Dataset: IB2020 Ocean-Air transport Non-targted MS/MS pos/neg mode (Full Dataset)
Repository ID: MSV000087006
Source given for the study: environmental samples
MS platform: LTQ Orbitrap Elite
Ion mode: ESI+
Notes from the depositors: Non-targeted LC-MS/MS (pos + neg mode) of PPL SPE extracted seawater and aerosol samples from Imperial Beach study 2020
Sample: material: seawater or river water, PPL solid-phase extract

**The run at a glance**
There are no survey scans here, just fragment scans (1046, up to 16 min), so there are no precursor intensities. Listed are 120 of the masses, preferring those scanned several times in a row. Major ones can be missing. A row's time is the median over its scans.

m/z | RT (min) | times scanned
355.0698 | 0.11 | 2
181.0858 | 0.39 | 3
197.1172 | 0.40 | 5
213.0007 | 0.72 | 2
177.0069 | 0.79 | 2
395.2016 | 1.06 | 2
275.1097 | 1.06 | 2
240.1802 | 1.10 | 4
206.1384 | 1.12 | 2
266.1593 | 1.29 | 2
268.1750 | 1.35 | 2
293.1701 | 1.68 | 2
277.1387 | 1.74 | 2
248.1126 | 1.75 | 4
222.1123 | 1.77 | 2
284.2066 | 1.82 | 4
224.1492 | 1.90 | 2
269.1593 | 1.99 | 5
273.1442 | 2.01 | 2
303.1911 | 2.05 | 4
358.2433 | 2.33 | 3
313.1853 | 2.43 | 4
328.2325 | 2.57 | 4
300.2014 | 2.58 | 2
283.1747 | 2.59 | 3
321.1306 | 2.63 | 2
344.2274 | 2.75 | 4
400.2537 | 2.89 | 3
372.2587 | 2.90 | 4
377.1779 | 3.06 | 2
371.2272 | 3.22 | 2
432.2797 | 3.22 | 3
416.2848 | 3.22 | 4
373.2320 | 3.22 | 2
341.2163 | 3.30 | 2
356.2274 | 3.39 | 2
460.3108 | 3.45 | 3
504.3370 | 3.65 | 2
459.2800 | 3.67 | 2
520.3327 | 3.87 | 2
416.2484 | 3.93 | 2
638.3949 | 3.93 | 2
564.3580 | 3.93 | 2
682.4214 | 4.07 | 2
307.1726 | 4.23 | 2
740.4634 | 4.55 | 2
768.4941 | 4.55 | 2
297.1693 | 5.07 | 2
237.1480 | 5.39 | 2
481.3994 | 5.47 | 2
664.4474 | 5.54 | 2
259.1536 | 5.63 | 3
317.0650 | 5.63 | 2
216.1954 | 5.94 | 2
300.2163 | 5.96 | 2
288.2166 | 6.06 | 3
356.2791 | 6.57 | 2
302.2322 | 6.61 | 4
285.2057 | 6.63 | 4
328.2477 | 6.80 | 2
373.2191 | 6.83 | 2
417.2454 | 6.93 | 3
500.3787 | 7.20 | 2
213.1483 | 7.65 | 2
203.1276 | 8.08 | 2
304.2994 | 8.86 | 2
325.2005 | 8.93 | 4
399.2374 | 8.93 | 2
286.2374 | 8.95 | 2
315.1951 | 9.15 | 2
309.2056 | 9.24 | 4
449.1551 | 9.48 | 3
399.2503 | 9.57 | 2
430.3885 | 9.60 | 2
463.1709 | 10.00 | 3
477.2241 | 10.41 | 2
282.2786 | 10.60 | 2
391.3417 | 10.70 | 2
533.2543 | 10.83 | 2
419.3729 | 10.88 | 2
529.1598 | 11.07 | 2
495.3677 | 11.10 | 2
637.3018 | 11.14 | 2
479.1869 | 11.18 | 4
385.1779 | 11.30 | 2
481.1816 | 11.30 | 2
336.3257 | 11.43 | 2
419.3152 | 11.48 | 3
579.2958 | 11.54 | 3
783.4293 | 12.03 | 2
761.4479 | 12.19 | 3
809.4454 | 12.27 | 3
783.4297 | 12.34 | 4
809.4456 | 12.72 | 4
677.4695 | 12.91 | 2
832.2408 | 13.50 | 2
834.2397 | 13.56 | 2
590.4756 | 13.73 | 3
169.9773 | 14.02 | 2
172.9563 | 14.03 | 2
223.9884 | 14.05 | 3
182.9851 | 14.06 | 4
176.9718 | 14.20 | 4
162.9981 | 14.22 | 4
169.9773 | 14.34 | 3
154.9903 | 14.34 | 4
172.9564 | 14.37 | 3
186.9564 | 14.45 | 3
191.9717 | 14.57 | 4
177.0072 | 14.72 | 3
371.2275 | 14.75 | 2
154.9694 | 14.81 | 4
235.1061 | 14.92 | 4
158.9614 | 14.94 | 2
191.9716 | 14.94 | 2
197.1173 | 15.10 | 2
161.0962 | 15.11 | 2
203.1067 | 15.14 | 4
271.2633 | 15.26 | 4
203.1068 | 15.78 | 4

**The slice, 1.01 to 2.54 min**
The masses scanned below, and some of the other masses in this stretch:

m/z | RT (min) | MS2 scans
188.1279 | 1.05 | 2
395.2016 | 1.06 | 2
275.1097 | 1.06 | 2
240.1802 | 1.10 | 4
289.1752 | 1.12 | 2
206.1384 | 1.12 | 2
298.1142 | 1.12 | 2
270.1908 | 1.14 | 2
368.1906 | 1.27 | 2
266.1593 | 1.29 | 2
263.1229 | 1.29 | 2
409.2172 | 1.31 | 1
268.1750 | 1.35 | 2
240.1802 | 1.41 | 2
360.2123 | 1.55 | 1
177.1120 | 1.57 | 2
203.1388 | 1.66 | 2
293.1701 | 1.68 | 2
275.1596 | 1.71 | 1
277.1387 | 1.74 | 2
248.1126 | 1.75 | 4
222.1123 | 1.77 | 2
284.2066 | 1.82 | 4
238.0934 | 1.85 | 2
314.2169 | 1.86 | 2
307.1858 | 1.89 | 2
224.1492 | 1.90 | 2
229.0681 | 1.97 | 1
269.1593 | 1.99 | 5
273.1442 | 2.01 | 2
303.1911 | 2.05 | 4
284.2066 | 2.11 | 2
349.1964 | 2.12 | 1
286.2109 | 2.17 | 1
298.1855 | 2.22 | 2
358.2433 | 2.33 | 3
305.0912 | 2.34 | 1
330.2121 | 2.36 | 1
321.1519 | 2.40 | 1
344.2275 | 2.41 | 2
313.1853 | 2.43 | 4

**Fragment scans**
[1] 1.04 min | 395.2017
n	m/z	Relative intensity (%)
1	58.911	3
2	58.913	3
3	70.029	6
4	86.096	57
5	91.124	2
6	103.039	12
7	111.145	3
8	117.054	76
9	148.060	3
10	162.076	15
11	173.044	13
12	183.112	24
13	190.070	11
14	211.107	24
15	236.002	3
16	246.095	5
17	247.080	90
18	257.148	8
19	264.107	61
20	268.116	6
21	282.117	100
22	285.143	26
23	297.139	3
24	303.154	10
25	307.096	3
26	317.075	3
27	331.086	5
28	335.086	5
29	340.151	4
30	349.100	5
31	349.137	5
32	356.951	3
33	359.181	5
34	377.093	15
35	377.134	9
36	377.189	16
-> C16H31N2O9+; most likely C16H30N2O9 as [M+H]+. No structure assigned. Confidence 0.99. Likely class: Carboxylic acids and derivatives.
Structure candidates for C16H30N2O9 [M+H]+, most likely first: CC(C)CC(N)C(=O)NC(CC(=O)OCC(O)CO)C(=O)OCC(O)CO (in silico) (13%); CCC(C)C(N)C(=O)NC(CC(=O)OCC(O)CO)C(=O)OCC(O)CO (in silico) (3%); something else (84%)
Peak assignments: m/z 377.189 C16H29N2O8+; m/z 303.154 C13H23N2O6+; m/z 285.143 C13H21N2O5+; m/z 282.117 C10H20NO8+; m/z 268.116 C13H18NO5+; m/z 264.107 C10H18NO7+; m/z 257.148 C12H21N2O4+; m/z 247.080 C10H15O7+; m/z 246.095 C10H16NO6+; m/z 211.107 C10H15N2O3+; m/z 190.070 C7H12NO5+; m/z 183.112 C9H15N2O2+; m/z 173.044 C7H9O5+; m/z 162.076 C6H12NO4+; m/z 117.054 C5H9O3+; m/z 103.039 C4H7O3+; m/z 86.096 C5H12N+; m/z 70.029 C3H4NO+

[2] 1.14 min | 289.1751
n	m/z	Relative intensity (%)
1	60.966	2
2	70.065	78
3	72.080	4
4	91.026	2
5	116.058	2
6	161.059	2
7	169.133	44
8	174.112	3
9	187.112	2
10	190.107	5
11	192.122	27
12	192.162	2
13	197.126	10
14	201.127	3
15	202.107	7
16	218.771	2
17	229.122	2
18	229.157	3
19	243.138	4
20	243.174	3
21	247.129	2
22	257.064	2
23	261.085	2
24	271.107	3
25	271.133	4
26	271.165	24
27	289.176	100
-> C13H25N2O5+; most likely C13H24N2O5 as [M+H]+. No structure assigned. Confidence 0.98. Likely class: Carboxylic acids and derivatives.
Structure candidates for C13H24N2O5 [M+H]+, most likely first: CC(C)C(NC(=O)C1CCCN1)C(=O)OCC(O)CO (in silico) (22%); something else (78%)
Peak assignments: m/z 289.176 C13H25N2O5+ precursor; m/z 271.165 C13H23N2O4+; m/z 202.107 C9H16NO4+; m/z 192.122 C8H18NO4+; m/z 190.107 C8H16NO4+; m/z 174.112 C8H16NO3+; m/z 169.133 C9H17N2O+; m/z 72.080 C4H10N+; m/z 70.065 C4H8N+

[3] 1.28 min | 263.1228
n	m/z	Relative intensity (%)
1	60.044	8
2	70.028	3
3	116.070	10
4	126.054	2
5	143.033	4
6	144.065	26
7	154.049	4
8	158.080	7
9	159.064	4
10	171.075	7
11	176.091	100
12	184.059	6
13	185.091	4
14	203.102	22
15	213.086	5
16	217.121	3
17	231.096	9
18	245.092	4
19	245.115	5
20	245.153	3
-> C10H19N2O6+; most likely C10H18N2O6 as [M+H]+. No structure assigned. Confidence 0.99. Likely class: Carboxylic acids and derivatives.
Structure candidates for C10H18N2O6 [M+H]+, most likely first: COC(=O)CCC(NC(=O)C(N)CO)C(=O)OC (in silico) (16%); something else (84%)
Peak assignments: m/z 231.096 C9H15N2O5+; m/z 213.086 C9H13N2O4+; m/z 203.102 C8H15N2O4+; m/z 184.059 C8H10NO4+; m/z 176.091 C7H14NO4+; m/z 171.075 C7H11N2O3+; m/z 159.064 C7H11O4+; m/z 158.080 C7H12NO3+; m/z 144.065 C6H10NO3+; m/z 116.070 C5H10NO2+; m/z 60.044 C2H6NO+

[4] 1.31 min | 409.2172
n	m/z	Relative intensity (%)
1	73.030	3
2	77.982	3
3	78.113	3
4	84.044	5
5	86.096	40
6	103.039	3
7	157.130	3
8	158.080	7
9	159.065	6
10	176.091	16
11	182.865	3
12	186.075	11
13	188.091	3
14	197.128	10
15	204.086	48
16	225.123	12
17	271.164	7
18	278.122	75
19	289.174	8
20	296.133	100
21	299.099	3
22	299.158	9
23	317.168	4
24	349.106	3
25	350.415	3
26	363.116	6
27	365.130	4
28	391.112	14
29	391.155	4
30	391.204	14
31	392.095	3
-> C17H33N2O9+; most likely C17H32N2O9 as [M+H]+. No structure assigned. Confidence 0.89. Likely class: Carboxylic acids and derivatives.
Structure candidates for C17H32N2O9 [M+H]+, most likely first: CCC(C)C(N)C(=O)NC(CCC(=O)OCC(O)CO)C(=O)OCC(O)CO (in silico) (9%); CC(C)CC(N)C(=O)NC(CCC(=O)OCC(O)CO)C(=O)OCC(O)CO (in silico) (6%); something else (85%)
Peak assignments: m/z 299.158 C14H23N2O5+; m/z 296.133 C11H22NO8+; m/z 289.174 C13H25N2O5+; m/z 278.122 C11H20NO7+; m/z 271.164 C13H23N2O4+; m/z 204.086 C8H14NO5+; m/z 197.128 C10H17N2O2+; m/z 186.075 C8H12NO4+; m/z 176.091 C7H14NO4+; m/z 159.065 C7H11O4+; m/z 158.080 C7H12NO3+; m/z 86.096 C5H12N+; m/z 84.044 C4H6NO+

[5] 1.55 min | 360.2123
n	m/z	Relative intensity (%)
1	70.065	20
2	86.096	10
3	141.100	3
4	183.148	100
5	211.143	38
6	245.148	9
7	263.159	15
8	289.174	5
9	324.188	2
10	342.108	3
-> C16H30N3O6+; most likely C16H29N3O6 as [M+H]+. No structure assigned. Confidence 1.00. Likely class: Carboxylic acids and derivatives.
Peak assignments: m/z 289.174 C13H25N2O5+; m/z 263.159 C11H23N2O5+; m/z 245.148 C11H21N2O4+; m/z 211.143 C11H19N2O2+; m/z 183.148 C10H19N2O+; m/z 86.096 C5H12N+; m/z 70.065 C4H8N+

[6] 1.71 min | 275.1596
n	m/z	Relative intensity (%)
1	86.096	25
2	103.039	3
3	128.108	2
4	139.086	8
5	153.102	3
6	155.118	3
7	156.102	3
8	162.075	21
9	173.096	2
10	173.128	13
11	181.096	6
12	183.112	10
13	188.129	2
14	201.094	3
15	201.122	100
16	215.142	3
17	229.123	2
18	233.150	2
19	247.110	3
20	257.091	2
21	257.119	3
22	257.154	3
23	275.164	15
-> C12H23N2O5+; most likely C12H22N2O5 as [M+H]+. No structure assigned. Confidence 0.85. Likely class: Carboxylic acids and derivatives.
Peak assignments: m/z 201.122 C9H17N2O3+; m/z 183.112 C9H15N2O2+; m/z 181.096 C9H13N2O2+; m/z 173.128 C8H17N2O2+; m/z 162.075 C6H12NO4+; m/z 139.086 C7H11N2O+; m/z 86.096 C5H12N+

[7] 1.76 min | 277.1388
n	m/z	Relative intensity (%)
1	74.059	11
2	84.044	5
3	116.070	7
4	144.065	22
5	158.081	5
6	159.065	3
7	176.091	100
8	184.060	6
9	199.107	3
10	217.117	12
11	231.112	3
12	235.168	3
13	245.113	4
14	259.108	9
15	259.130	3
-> C11H21N2O6+; most likely C11H20N2O6 as [M+H]+. No structure assigned. Confidence 0.99. Likely class: Carboxylic acids and derivatives.
Structure candidates for C11H20N2O6 [M+H]+, most likely first: COC(=O)CCC(NC(=O)C(N)C(C)O)C(=O)OC (in silico) (13%); something else (87%)
Peak assignments: m/z 217.117 C9H17N2O4+; m/z 184.060 C8H10NO4+; m/z 176.091 C7H14NO4+; m/z 158.081 C7H12NO3+; m/z 144.065 C6H10NO3+; m/z 116.070 C5H10NO2+; m/z 84.044 C4H6NO+; m/z 74.059 C3H8NO+

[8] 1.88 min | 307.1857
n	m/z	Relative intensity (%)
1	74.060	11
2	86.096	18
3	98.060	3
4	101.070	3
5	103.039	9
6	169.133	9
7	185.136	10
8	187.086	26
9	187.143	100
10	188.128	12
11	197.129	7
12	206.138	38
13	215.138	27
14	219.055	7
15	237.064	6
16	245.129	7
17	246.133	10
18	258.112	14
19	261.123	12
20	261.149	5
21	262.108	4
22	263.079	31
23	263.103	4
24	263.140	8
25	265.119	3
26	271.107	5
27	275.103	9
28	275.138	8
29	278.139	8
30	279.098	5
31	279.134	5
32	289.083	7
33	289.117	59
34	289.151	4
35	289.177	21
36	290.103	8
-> C13H27N2O6+; most likely C13H26N2O6 as [M+H]+. No structure assigned. Confidence 0.96. Likely class: Carboxylic acids and derivatives.
Peak assignments: m/z 215.138 C10H19N2O3+; m/z 206.138 C9H20NO4+; m/z 188.128 C9H18NO3+; m/z 187.143 C9H19N2O2+; m/z 169.133 C9H17N2O+; m/z 103.039 C4H7O3+; m/z 86.096 C5H12N+; m/z 74.060 C3H8NO+

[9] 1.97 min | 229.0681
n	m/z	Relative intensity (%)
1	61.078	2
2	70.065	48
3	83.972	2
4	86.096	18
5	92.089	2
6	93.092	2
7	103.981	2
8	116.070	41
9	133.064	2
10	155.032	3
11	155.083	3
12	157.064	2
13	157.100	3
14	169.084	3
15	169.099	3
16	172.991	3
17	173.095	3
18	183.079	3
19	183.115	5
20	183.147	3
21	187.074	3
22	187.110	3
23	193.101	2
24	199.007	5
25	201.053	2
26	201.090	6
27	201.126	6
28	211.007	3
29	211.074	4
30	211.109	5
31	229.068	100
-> Small ions: 70.065 C4H8N+. Often a marker: 70.065 (proline immonium); isomers are possible. No confident formula. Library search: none.

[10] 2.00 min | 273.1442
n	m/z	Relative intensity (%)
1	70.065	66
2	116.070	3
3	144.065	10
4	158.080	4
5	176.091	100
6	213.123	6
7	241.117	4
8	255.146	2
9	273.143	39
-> C12H21N2O5+; most likely C12H20N2O5 as [M+H]+. No structure assigned. Confidence 1.00. Likely class: Carboxylic acids and derivatives.
Structure candidates for C12H20N2O5 [M+H]+, most likely first: COC(=O)CCC(NC(=O)C1CCCN1)C(=O)OC (in silico) (19%); 2-[[(2S)-pyrrolidine-2-carbonyl]amino]heptanedioic acid, O=C(O)CCCCC(NC(=O)C1CCCN1)C(=O)O (4%); something else (77%)
Peak assignments: m/z 273.143 C12H21N2O5+ precursor; m/z 213.123 C10H17N2O3+; m/z 176.091 C7H14NO4+; m/z 144.065 C6H10NO3+; m/z 70.065 C4H8N+

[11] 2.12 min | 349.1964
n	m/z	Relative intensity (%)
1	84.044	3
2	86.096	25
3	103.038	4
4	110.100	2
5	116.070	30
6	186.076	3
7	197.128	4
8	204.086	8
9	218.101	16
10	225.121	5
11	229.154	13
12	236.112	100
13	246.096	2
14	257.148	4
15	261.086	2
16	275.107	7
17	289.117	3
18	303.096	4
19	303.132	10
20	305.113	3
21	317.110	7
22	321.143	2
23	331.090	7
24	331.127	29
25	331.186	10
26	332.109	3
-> Tentative composition C15H29N2O7+. Confidence 0.54.
Peak assignments: m/z 331.186 C15H27N2O6+; m/z 257.148 C12H21N2O4+; m/z 236.112 C9H18NO6+; m/z 229.154 C11H21N2O3+; m/z 218.101 C9H16NO5+; m/z 204.086 C8H14NO5+; m/z 197.128 C10H17N2O2+; m/z 116.070 C5H10NO2+; m/z 86.096 C5H12N+

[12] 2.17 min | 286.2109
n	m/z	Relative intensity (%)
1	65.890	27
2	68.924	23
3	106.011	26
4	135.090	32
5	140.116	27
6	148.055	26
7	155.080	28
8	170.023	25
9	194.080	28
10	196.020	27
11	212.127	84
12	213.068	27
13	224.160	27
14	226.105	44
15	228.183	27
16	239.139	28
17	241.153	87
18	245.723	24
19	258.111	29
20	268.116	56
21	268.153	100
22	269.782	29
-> Neutral losses: C2H7N to 241.153. Small ions: 155.080 C7H11N2O2+. No confident formula. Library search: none.

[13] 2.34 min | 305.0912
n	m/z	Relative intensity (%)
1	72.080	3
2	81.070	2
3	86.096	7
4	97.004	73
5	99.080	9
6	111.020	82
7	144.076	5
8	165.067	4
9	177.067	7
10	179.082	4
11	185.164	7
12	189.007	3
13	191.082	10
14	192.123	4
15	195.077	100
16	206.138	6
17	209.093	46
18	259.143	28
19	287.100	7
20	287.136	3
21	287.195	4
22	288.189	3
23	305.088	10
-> Tentative composition C9H23O7P2+. Confidence 0.89. Likely class: Organic phosphonic acids and derivatives.
Peak assignments: m/z 305.088 C9H23O7P2+ precursor; m/z 209.093 C8H18O4P+; m/z 195.077 C7H16O4P+; m/z 191.082 C8H16O3P+; m/z 177.067 C7H14O3P+; m/z 165.067 C6H14O3P+; m/z 111.020 C2H8O3P+; m/z 99.080 C6H11O+; m/z 97.004 CH6O3P+

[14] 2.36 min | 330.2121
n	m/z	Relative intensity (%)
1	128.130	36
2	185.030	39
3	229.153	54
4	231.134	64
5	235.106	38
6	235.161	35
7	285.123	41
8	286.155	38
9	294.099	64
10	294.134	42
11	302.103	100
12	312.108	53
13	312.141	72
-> Tentative composition C13H32NO8+. Another ion of the same compound would help confirm this.

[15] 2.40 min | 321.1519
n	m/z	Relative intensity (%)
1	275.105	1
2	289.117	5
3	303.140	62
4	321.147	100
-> Tentative composition C17H22NO5+. The selected precursor is its M+1 isotope peak.

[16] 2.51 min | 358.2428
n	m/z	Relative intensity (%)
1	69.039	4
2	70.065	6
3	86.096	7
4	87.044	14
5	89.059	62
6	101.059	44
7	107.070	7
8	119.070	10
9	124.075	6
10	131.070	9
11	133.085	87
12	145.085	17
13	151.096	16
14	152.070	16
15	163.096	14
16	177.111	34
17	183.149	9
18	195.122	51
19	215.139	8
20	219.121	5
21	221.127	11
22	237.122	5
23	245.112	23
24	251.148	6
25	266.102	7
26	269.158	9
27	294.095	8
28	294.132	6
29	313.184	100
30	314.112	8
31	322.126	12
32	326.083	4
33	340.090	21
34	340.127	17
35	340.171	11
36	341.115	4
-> C15H36NO8+; most likely C15H32O8 as [M+NH4]+. No structure assigned. Confidence 0.80.
Peak assignments: m/z 313.184 C13H29O8+; m/z 269.158 C11H25O7+; m/z 195.122 C8H19O5+; m/z 177.111 C8H17O4+; m/z 163.096 C7H15O4+; m/z 152.070 C8H10NO2+; m/z 151.096 C6H15O4+; m/z 145.085 C7H13O3+; m/z 133.085 C6H13O3+; m/z 131.070 C6H11O3+; m/z 119.070 C5H11O3+; m/z 107.070 C4H11O3+; m/z 101.059 C5H9O2+; m/z 89.059 C4H9O2+; m/z 87.044 C4H7O2+

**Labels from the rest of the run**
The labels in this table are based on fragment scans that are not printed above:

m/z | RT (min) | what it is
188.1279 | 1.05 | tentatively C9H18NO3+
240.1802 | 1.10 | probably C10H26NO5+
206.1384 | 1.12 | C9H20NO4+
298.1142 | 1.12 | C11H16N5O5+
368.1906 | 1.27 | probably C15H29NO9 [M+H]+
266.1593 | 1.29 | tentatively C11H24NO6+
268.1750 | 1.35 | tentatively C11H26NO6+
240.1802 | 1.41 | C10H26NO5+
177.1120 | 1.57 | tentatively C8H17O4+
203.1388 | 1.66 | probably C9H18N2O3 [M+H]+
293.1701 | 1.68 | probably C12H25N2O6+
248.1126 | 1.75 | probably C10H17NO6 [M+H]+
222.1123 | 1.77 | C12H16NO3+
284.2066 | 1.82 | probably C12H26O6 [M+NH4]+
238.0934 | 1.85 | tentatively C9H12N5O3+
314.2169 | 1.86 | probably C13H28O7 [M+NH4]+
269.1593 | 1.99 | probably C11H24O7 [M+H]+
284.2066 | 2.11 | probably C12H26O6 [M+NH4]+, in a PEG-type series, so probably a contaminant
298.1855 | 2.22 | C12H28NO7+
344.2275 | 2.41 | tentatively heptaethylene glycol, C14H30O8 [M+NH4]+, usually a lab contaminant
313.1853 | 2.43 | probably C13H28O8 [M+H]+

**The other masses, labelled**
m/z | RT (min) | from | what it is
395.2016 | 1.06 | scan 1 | probably C16H30N2O9 [M+H]+
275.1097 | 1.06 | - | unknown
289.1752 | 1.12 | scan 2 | probably C13H24N2O5 [M+H]+
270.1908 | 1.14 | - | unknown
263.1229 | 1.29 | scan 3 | probably C10H18N2O6 [M+H]+
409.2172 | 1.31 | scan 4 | probably C17H32N2O9 [M+H]+
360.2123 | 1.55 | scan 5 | probably C16H29N3O6 [M+H]+
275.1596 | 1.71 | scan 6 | probably C12H22N2O5 [M+H]+
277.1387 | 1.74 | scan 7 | probably C11H20N2O6 [M+H]+
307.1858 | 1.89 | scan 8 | probably C13H26N2O6 [M+H]+
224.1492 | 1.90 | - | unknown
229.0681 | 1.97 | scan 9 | unknown
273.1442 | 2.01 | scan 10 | probably C12H20N2O5 [M+H]+
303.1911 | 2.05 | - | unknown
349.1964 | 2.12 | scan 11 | tentatively C15H29N2O7+
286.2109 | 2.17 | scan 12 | unknown
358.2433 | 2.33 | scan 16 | probably C15H32O8 [M+NH4]+
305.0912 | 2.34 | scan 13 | tentatively C9H23O7P2+
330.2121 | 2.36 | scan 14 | tentatively C13H32NO8+
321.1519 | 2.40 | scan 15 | perhaps an isotope peak of C17H22NO5+